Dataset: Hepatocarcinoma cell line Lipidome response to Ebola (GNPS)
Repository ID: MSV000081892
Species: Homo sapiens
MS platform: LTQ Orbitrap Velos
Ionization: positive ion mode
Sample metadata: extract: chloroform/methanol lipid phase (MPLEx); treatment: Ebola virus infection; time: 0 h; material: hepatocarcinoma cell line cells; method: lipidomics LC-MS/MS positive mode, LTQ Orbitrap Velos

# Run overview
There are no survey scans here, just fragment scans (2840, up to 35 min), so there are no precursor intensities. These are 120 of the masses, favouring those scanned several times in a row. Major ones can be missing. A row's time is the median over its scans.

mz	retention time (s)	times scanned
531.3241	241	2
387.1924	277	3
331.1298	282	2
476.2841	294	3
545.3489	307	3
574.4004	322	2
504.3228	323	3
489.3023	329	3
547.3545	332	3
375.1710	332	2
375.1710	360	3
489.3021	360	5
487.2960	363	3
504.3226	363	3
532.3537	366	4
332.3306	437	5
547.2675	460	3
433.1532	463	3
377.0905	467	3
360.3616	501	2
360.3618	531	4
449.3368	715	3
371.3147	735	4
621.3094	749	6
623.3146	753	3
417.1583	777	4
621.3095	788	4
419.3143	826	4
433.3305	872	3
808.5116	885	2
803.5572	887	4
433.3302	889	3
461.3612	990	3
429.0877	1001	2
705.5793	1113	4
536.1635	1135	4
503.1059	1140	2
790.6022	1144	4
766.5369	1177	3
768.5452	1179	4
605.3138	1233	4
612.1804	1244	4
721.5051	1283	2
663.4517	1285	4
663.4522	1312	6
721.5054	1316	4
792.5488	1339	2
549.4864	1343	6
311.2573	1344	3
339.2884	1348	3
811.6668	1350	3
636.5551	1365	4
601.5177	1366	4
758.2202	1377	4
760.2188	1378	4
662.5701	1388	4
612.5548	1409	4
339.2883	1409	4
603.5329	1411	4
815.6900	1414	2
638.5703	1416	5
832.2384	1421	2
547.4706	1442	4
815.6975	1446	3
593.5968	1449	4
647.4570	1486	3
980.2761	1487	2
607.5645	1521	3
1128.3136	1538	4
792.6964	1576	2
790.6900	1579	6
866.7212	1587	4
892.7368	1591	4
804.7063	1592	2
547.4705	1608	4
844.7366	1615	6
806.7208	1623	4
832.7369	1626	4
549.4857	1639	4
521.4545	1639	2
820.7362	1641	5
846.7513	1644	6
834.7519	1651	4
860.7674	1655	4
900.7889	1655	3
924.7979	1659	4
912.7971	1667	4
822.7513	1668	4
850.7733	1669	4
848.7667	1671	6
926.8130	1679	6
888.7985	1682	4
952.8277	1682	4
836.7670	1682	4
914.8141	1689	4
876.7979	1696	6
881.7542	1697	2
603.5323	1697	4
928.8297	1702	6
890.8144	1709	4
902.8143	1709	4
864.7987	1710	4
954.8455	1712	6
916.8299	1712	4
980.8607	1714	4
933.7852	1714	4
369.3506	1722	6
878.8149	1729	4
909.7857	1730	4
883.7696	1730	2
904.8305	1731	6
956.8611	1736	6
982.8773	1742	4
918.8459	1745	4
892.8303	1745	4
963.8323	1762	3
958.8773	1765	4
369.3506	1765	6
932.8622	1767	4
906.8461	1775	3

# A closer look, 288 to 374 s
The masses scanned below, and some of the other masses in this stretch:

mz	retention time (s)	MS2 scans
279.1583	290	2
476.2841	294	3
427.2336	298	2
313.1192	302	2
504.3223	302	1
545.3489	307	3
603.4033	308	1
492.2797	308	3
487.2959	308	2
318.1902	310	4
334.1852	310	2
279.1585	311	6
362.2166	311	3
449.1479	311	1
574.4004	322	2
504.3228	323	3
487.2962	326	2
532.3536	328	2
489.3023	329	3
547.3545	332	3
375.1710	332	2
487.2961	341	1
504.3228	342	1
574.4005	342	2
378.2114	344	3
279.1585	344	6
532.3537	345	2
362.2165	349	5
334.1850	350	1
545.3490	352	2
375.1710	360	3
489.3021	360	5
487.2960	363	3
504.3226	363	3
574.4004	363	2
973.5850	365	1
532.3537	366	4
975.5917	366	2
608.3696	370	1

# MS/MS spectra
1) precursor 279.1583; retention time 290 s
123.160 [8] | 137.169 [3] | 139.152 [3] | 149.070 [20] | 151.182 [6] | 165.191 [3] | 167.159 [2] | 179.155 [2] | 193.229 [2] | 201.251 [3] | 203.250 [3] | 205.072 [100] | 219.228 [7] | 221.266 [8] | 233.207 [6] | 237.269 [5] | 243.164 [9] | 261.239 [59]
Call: Composition C16H23O4+; not identified further. A better scan would help confirm this. Some main peaks are unassigned, so the spectrum may be mixed.

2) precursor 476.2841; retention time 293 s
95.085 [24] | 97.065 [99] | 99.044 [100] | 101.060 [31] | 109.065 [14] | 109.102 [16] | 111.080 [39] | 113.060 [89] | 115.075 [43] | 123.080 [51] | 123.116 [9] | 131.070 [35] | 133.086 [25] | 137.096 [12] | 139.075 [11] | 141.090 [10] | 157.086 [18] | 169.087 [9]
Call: Ion formula probably C23H42NO9+.
Peak formulas, by exact mass: m/z 169.087 C9H13O3+; m/z 157.086 C8H13O3+; m/z 141.090 C8H13O2+; m/z 139.075 C8H11O2+; m/z 137.096 C9H13O+; m/z 133.086 C6H13O3+; m/z 131.070 C6H11O3+; m/z 123.116 C9H15+; m/z 123.080 C8H11O+; m/z 115.075 C6H11O2+; m/z 113.060 C6H9O2+; m/z 111.080 C7H11O+; m/z 109.102 C8H13+; m/z 109.065 C7H9O+; m/z 101.060 C5H9O2+; m/z 99.044 C5H7O2+; m/z 97.065 C6H9O+; m/z 95.085 C7H11+

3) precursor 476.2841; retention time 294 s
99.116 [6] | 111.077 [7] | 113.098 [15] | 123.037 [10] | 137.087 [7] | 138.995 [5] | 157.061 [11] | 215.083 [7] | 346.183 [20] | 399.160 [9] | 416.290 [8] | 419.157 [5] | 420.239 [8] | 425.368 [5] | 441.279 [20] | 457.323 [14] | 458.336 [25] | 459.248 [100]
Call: Ion formula probably C23H42NO9+. A better scan would help confirm this.

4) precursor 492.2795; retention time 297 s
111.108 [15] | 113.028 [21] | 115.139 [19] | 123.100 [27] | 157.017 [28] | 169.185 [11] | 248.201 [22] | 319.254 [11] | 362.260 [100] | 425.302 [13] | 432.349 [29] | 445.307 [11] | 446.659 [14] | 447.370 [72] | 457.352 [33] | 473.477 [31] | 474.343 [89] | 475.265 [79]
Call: Ion formula probably C23H42NO10+. A better scan would help confirm this. Some main peaks are unassigned, so the spectrum may be mixed.

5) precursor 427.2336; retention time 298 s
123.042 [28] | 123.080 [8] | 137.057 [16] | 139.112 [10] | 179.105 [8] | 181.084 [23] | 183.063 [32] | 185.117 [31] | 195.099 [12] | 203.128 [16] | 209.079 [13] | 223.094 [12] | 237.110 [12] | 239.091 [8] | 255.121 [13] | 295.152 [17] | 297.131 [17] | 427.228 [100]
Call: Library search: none. No formula scored well. By mass alone: 139.112 C9H15O+, 123.080 C8H11O+.

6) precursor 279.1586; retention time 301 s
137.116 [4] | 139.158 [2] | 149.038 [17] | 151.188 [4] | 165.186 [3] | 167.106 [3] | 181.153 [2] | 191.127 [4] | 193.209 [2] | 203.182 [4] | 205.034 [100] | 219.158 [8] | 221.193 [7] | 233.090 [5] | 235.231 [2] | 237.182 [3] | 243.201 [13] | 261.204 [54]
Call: Composition C16H23O4+; not identified further. A better scan would help confirm this. Some main peaks are unassigned, so the spectrum may be mixed.

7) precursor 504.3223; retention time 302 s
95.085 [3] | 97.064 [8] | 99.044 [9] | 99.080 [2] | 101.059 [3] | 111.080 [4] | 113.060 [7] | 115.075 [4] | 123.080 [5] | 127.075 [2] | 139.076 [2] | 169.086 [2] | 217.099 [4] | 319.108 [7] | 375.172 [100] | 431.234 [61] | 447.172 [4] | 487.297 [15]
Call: Ion formula probably C29H47NO4P+.
Peak formulas, by exact mass: m/z 487.297 C29H44O4P+ loss of NH3; m/z 431.234 C25H36O4P+ loss of C4H11N; m/z 375.172 C21H28O4P+ loss of C8H19N; m/z 319.108 C17H20O4P+ loss of C12H27N; m/z 123.080 C8H11O+; m/z 97.064 C6H9O+
Chance of each structure for C29H43O4P [M+NH4]+: CC(C)(C)c1cc2c(c(C(C)(C)C)c1)OP(=O)(O)Oc1c(cc(C(C)(C)C)cc1C(C)(C)C)C2: 0.47; something else: 0.53

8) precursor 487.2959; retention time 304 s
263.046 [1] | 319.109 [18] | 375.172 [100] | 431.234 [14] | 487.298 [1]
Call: Tentatively CC(C)(C)c1cc2c(c(C(C)(C)C)c1)OP(=O)(O)Oc1c(cc(C(C)(C)C)cc1C(C)(C)C)C2 (C29H43O4P, [M+H]+).
Peak formulas, by exact mass: m/z 487.298 precursor; m/z 431.234 C25H36O4P+ loss of C4H8; m/z 375.172 C21H28O4P+ loss of C8H16; m/z 319.109 C17H20O4P+ loss of C12H24
Chance of each structure for C29H43O4P [M+H]+: CC(C)(C)c1cc2c(c(C(C)(C)C)c1)OP(=O)(O)Oc1c(cc(C(C)(C)C)cc1C(C)(C)C)C2: 0.54; CC(C)(C)c1ccc2c(C(C)(C)C)c1Cc1c(C(C)(C)C)ccc(c1C(C)(C)C)OP(=O)(O)O2: 0.04; COP1(=O)Oc2c(cc(C(C)(C)C)cc2C(C)(C)C)-c2cc(C(C)(C)C)cc(C(C)(C)C)c2O1: 0.04; CC(C)(C)c1cc2c(c(C(C)(C)C)c1)Cc1c(cc(C(C)(C)C)cc1C(C)(C)C)OP(=O)(O)O2: 0.04; something else: 0.34

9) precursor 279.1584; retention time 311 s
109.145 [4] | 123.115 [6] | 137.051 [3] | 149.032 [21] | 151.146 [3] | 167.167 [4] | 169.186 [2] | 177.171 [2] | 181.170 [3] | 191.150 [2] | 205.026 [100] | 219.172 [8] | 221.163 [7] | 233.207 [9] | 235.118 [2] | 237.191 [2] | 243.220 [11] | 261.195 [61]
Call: Composition C16H23O4+; not identified further. A better scan would help confirm this. Some main peaks are unassigned, so the spectrum may be mixed.

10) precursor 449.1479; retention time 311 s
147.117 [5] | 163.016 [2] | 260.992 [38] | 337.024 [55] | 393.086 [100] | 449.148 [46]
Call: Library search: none. Formula candidates: C19H31O8P2+, score 0.33. Losses from the precursor: C4H8 to 393.086. By mass alone: 147.117 C11H15+.

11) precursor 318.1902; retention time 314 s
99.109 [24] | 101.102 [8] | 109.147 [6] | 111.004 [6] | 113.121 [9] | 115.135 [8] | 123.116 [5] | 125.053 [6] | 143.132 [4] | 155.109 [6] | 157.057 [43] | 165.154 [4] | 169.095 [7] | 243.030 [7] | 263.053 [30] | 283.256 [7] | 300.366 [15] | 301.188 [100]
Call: Composition C15H28NO6+; not identified further. A better scan would help confirm this.

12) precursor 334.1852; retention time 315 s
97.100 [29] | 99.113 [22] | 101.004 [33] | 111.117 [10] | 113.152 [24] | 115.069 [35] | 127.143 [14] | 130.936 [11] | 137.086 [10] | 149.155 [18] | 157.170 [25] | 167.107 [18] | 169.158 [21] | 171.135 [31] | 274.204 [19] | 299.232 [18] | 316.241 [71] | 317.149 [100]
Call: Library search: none. No formula scored well. By mass alone: 157.170 C9H21N2+, 111.117 C8H15+.

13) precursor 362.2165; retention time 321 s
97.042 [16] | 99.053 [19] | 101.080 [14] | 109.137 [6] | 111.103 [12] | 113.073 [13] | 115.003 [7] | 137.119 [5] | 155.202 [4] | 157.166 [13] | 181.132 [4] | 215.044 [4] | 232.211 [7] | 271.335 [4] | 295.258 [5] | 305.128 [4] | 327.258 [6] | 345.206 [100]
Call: Composition C17H32NO7+; not identified further. A better scan would help confirm this. Some main peaks are unassigned, so the spectrum may be mixed.

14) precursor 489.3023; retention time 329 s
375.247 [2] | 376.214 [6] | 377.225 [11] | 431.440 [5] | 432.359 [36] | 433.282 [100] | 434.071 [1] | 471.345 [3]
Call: Ion formula probably C29H44O4P+. The selected precursor is its M+2 isotope peak.

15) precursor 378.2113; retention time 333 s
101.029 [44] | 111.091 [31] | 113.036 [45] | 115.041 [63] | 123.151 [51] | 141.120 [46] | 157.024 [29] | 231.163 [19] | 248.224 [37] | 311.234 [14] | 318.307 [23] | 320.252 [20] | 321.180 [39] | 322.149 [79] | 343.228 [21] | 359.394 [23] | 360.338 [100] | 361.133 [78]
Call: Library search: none. No formula scored well. Losses from the precursor: C4H8 to 322.149. By mass alone: 111.091 C6H11N2+.

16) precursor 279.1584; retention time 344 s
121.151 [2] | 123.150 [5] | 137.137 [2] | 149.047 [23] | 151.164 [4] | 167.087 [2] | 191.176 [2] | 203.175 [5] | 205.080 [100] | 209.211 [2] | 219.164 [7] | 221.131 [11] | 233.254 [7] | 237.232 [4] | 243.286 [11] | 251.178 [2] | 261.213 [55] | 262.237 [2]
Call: Composition C16H23O4+; not identified further. A better scan would help confirm this. Some main peaks are unassigned, so the spectrum may be mixed.

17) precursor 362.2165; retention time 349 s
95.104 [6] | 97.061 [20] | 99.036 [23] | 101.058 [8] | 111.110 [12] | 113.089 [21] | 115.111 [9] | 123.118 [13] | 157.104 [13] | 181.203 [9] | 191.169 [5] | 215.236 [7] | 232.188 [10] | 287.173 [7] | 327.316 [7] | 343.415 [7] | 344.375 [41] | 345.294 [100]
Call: Composition C17H32NO7+; not identified further. A better scan would help confirm this. Some main peaks are unassigned, so the spectrum may be mixed.

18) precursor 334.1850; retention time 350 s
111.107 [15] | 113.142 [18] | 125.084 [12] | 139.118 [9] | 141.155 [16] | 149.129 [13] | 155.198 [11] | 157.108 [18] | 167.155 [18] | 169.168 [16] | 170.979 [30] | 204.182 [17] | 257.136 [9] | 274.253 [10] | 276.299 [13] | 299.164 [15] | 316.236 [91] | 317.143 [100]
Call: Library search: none. No formula scored well. By mass alone: 157.108 C6H13N4O+, 149.129 C6H17N2O2+.

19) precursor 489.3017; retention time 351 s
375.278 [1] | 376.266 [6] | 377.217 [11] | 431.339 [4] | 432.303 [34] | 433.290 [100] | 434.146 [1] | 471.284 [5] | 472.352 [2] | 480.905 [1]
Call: Ion formula probably C29H44O4P+. The selected precursor is its M+2 isotope peak.

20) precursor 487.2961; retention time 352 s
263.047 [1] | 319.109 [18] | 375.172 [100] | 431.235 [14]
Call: Tentatively CC(C)(C)c1cc2c(c(C(C)(C)C)c1)OP(=O)(O)Oc1c(cc(C(C)(C)C)cc1C(C)(C)C)C2 (C29H43O4P, [M+H]+). Likely class: Organic phosphoric acids and derivatives.
Peak formulas, by exact mass: m/z 431.235 C25H36O4P+ loss of C4H8; m/z 375.172 C21H28O4P+ loss of C8H16; m/z 319.109 C17H20O4P+ loss of C12H24
Chance of each structure for C29H43O4P [M+H]+: CC(C)(C)c1cc2c(c(C(C)(C)C)c1)OP(=O)(O)Oc1c(cc(C(C)(C)C)cc1C(C)(C)C)C2: 0.54; CC(C)(C)c1ccc2c(C(C)(C)C)c1Cc1c(C(C)(C)C)ccc(c1C(C)(C)C)OP(=O)(O)O2: 0.04; COP1(=O)Oc2c(cc(C(C)(C)C)cc2C(C)(C)C)-c2cc(C(C)(C)C)cc(C(C)(C)C)c2O1: 0.04; CC(C)(C)c1cc2c(c(C(C)(C)C)c1)Cc1c(cc(C(C)(C)C)cc1C(C)(C)C)OP(=O)(O)O2: 0.04; something else: 0.34

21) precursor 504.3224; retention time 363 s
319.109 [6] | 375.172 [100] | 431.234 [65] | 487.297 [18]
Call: Appears at about the same time as scan 20, and together they fit one molecule, C29H43O4P, as [M+H]+ there and [M+NH4]+ here. The ion is then C29H47NO4P+.
Peak formulas, by exact mass: m/z 487.297 C29H44O4P+ loss of NH3; m/z 431.234 C25H36O4P+ loss of C4H11N; m/z 375.172 C21H28O4P+ loss of C8H19N; m/z 319.109 C17H20O4P+ loss of C12H27N
Chance of each structure for C29H43O4P [M+NH4]+: CC(C)(C)c1cc2c(c(C(C)(C)C)c1)OP(=O)(O)Oc1c(cc(C(C)(C)C)cc1C(C)(C)C)C2: 0.47; something else: 0.53

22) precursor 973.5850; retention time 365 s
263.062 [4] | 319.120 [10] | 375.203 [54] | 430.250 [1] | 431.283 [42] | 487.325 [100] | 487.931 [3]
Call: Ion formula probably C58H87O8P2+. A better scan would help confirm this.
Peak formulas, by exact mass: m/z 431.283 C23H45O3P2+

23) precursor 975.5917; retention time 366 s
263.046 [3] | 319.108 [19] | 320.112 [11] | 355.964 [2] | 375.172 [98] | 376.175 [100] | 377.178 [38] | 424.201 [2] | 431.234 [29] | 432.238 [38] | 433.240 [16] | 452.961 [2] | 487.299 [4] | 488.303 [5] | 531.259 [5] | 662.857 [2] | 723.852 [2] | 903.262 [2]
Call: Ion formula probably C58H87O8P2+. The selected precursor is its M+2 isotope peak.

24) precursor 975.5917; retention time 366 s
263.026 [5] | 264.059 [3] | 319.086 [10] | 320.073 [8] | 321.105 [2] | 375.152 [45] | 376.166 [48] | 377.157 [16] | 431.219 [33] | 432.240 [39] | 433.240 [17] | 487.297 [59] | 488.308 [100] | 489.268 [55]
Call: Ion formula probably C58H87O8P2+. The selected precursor is its M+2 isotope peak.

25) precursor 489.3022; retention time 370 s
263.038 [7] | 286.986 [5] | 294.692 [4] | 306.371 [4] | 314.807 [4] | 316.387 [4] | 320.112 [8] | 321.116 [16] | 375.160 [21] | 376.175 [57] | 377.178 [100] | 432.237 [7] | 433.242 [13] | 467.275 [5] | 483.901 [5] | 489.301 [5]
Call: Ion formula probably C29H44O4P+. The selected precursor is its M+2 isotope peak.

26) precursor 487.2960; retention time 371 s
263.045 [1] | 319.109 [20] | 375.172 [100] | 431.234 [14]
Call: Tentatively CC(C)(C)c1cc2c(c(C(C)(C)C)c1)OP(=O)(O)Oc1c(cc(C(C)(C)C)cc1C(C)(C)C)C2 (C29H43O4P, [M+H]+).
Peak formulas, by exact mass: m/z 431.234 C25H36O4P+ loss of C4H8; m/z 375.172 C21H28O4P+ loss of C8H16; m/z 319.109 C17H20O4P+ loss of C12H24
Chance of each structure for C29H43O4P [M+H]+: CC(C)(C)c1cc2c(c(C(C)(C)C)c1)OP(=O)(O)Oc1c(cc(C(C)(C)C)cc1C(C)(C)C)C2: 0.54; CC(C)(C)c1ccc2c(C(C)(C)C)c1Cc1c(C(C)(C)C)ccc(c1C(C)(C)C)OP(=O)(O)O2: 0.04; COP1(=O)Oc2c(cc(C(C)(C)C)cc2C(C)(C)C)-c2cc(C(C)(C)C)cc(C(C)(C)C)c2O1: 0.04; CC(C)(C)c1cc2c(c(C(C)(C)C)c1)Cc1c(cc(C(C)(C)C)cc1C(C)(C)C)OP(=O)(O)O2: 0.04; something else: 0.34

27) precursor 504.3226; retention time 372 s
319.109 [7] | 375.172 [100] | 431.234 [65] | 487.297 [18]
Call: This mass peaks at the same time as that of scan 20, and together they fit one molecule, C29H43O4P, as [M+H]+ there and [M+NH4]+ here. That would make the ion C29H47NO4P+.
Peak formulas, by exact mass: m/z 487.297 C29H44O4P+ loss of NH3; m/z 431.234 C25H36O4P+ loss of C4H11N; m/z 375.172 C21H28O4P+ loss of C8H19N; m/z 319.109 C17H20O4P+ loss of C12H27N
Chance of each structure for C29H43O4P [M+NH4]+: CC(C)(C)c1cc2c(c(C(C)(C)C)c1)OP(=O)(O)Oc1c(cc(C(C)(C)C)cc1C(C)(C)C)C2: 0.47; something else: 0.53

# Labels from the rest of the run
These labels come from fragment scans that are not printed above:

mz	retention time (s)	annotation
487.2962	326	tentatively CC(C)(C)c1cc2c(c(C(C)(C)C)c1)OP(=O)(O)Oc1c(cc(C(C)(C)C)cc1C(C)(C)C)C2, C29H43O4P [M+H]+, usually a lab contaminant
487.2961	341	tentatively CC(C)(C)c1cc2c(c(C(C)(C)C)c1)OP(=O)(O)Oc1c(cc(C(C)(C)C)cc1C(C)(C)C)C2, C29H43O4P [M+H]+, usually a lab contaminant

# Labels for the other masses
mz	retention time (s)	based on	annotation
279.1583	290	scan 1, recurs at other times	probably C16H23O4+ (the spectrum may be mixed) (perhaps background, or a peak's tail)
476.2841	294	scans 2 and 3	tentatively C23H42NO9+
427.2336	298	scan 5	not assigned
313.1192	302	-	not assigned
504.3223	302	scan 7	tentatively C29H47NO4P+
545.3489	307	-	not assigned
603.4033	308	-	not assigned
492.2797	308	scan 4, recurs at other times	tentatively C23H42NO10+ (the spectrum may be mixed) (perhaps background, or a peak's tail)
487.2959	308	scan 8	tentatively CC(C)(C)c1cc2c(c(C(C)(C)C)c1)OP(=O)(O)Oc1c(cc(C(C)(C)C)cc1C(C)(C)C)C2, C29H43O4P [M+H]+, usually a lab contaminant
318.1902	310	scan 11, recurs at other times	probably C15H28NO6+ (perhaps background, or a peak's tail)
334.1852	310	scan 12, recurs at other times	not assigned (perhaps background, or a peak's tail)
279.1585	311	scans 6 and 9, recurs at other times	probably C16H23O4+ (the spectrum may be mixed) (perhaps background, or a peak's tail)
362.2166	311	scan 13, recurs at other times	probably C17H32NO7+ (the spectrum may be mixed) (perhaps background, or a peak's tail)
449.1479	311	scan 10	not assigned
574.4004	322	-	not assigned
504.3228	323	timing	probably [M+NH4]+ of the molecule that gives 487.2962 (C29H43O4P), usually a lab contaminant
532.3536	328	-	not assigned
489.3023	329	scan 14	perhaps an isotope peak of C29H44O4P+
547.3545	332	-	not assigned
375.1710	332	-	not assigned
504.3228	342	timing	probably [M+NH4]+ of the molecule that gives 487.2961 (C29H43O4P), usually a lab contaminant
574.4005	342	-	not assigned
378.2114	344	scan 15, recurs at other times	not assigned (perhaps background, or a peak's tail)
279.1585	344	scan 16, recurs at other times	probably C16H23O4+ (the spectrum may be mixed) (perhaps background, or a peak's tail)
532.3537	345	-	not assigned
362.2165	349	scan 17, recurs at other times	probably C17H32NO7+ (the spectrum may be mixed) (perhaps background, or a peak's tail)
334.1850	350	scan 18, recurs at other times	not assigned (perhaps background, or a peak's tail)
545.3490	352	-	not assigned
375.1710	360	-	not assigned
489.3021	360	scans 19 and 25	perhaps an isotope peak of C29H44O4P+
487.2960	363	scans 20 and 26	tentatively CC(C)(C)c1cc2c(c(C(C)(C)C)c1)OP(=O)(O)Oc1c(cc(C(C)(C)C)cc1C(C)(C)C)C2, C29H43O4P [M+H]+, usually a lab contaminant
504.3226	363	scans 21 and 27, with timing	probably [M+NH4]+ of the molecule that gives 487.2960 (C29H43O4P), usually a lab contaminant
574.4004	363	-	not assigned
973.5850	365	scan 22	tentatively C58H87O8P2+
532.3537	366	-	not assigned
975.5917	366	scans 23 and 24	perhaps an isotope peak of C58H87O8P2+
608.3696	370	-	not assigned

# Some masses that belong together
- At 326 s, 2 masses probably come from one molecule, tentatively CC(C)(C)c1cc2c(c(C(C)(C)C)c1)OP(=O)(O)Oc1c(cc(C(C)(C)C)cc1C(C)(C)C)C2 (C29H43O4P), usually a lab contaminant: 487.2962 [M+H]+ and 504.3228 [M+NH4]+.
- At 341 s, 2 masses probably come from one molecule, tentatively CC(C)(C)c1cc2c(c(C(C)(C)C)c1)OP(=O)(O)Oc1c(cc(C(C)(C)C)cc1C(C)(C)C)C2 (C29H43O4P), usually a lab contaminant: 487.2961 [M+H]+ and 504.3228 [M+NH4]+.
- At 363 s, 2 masses probably come from one molecule, tentatively CC(C)(C)c1cc2c(c(C(C)(C)C)c1)OP(=O)(O)Oc1c(cc(C(C)(C)C)cc1C(C)(C)C)C2 (C29H43O4P), usually a lab contaminant: 487.2960 [M+H]+ and 504.3226 [M+NH4]+.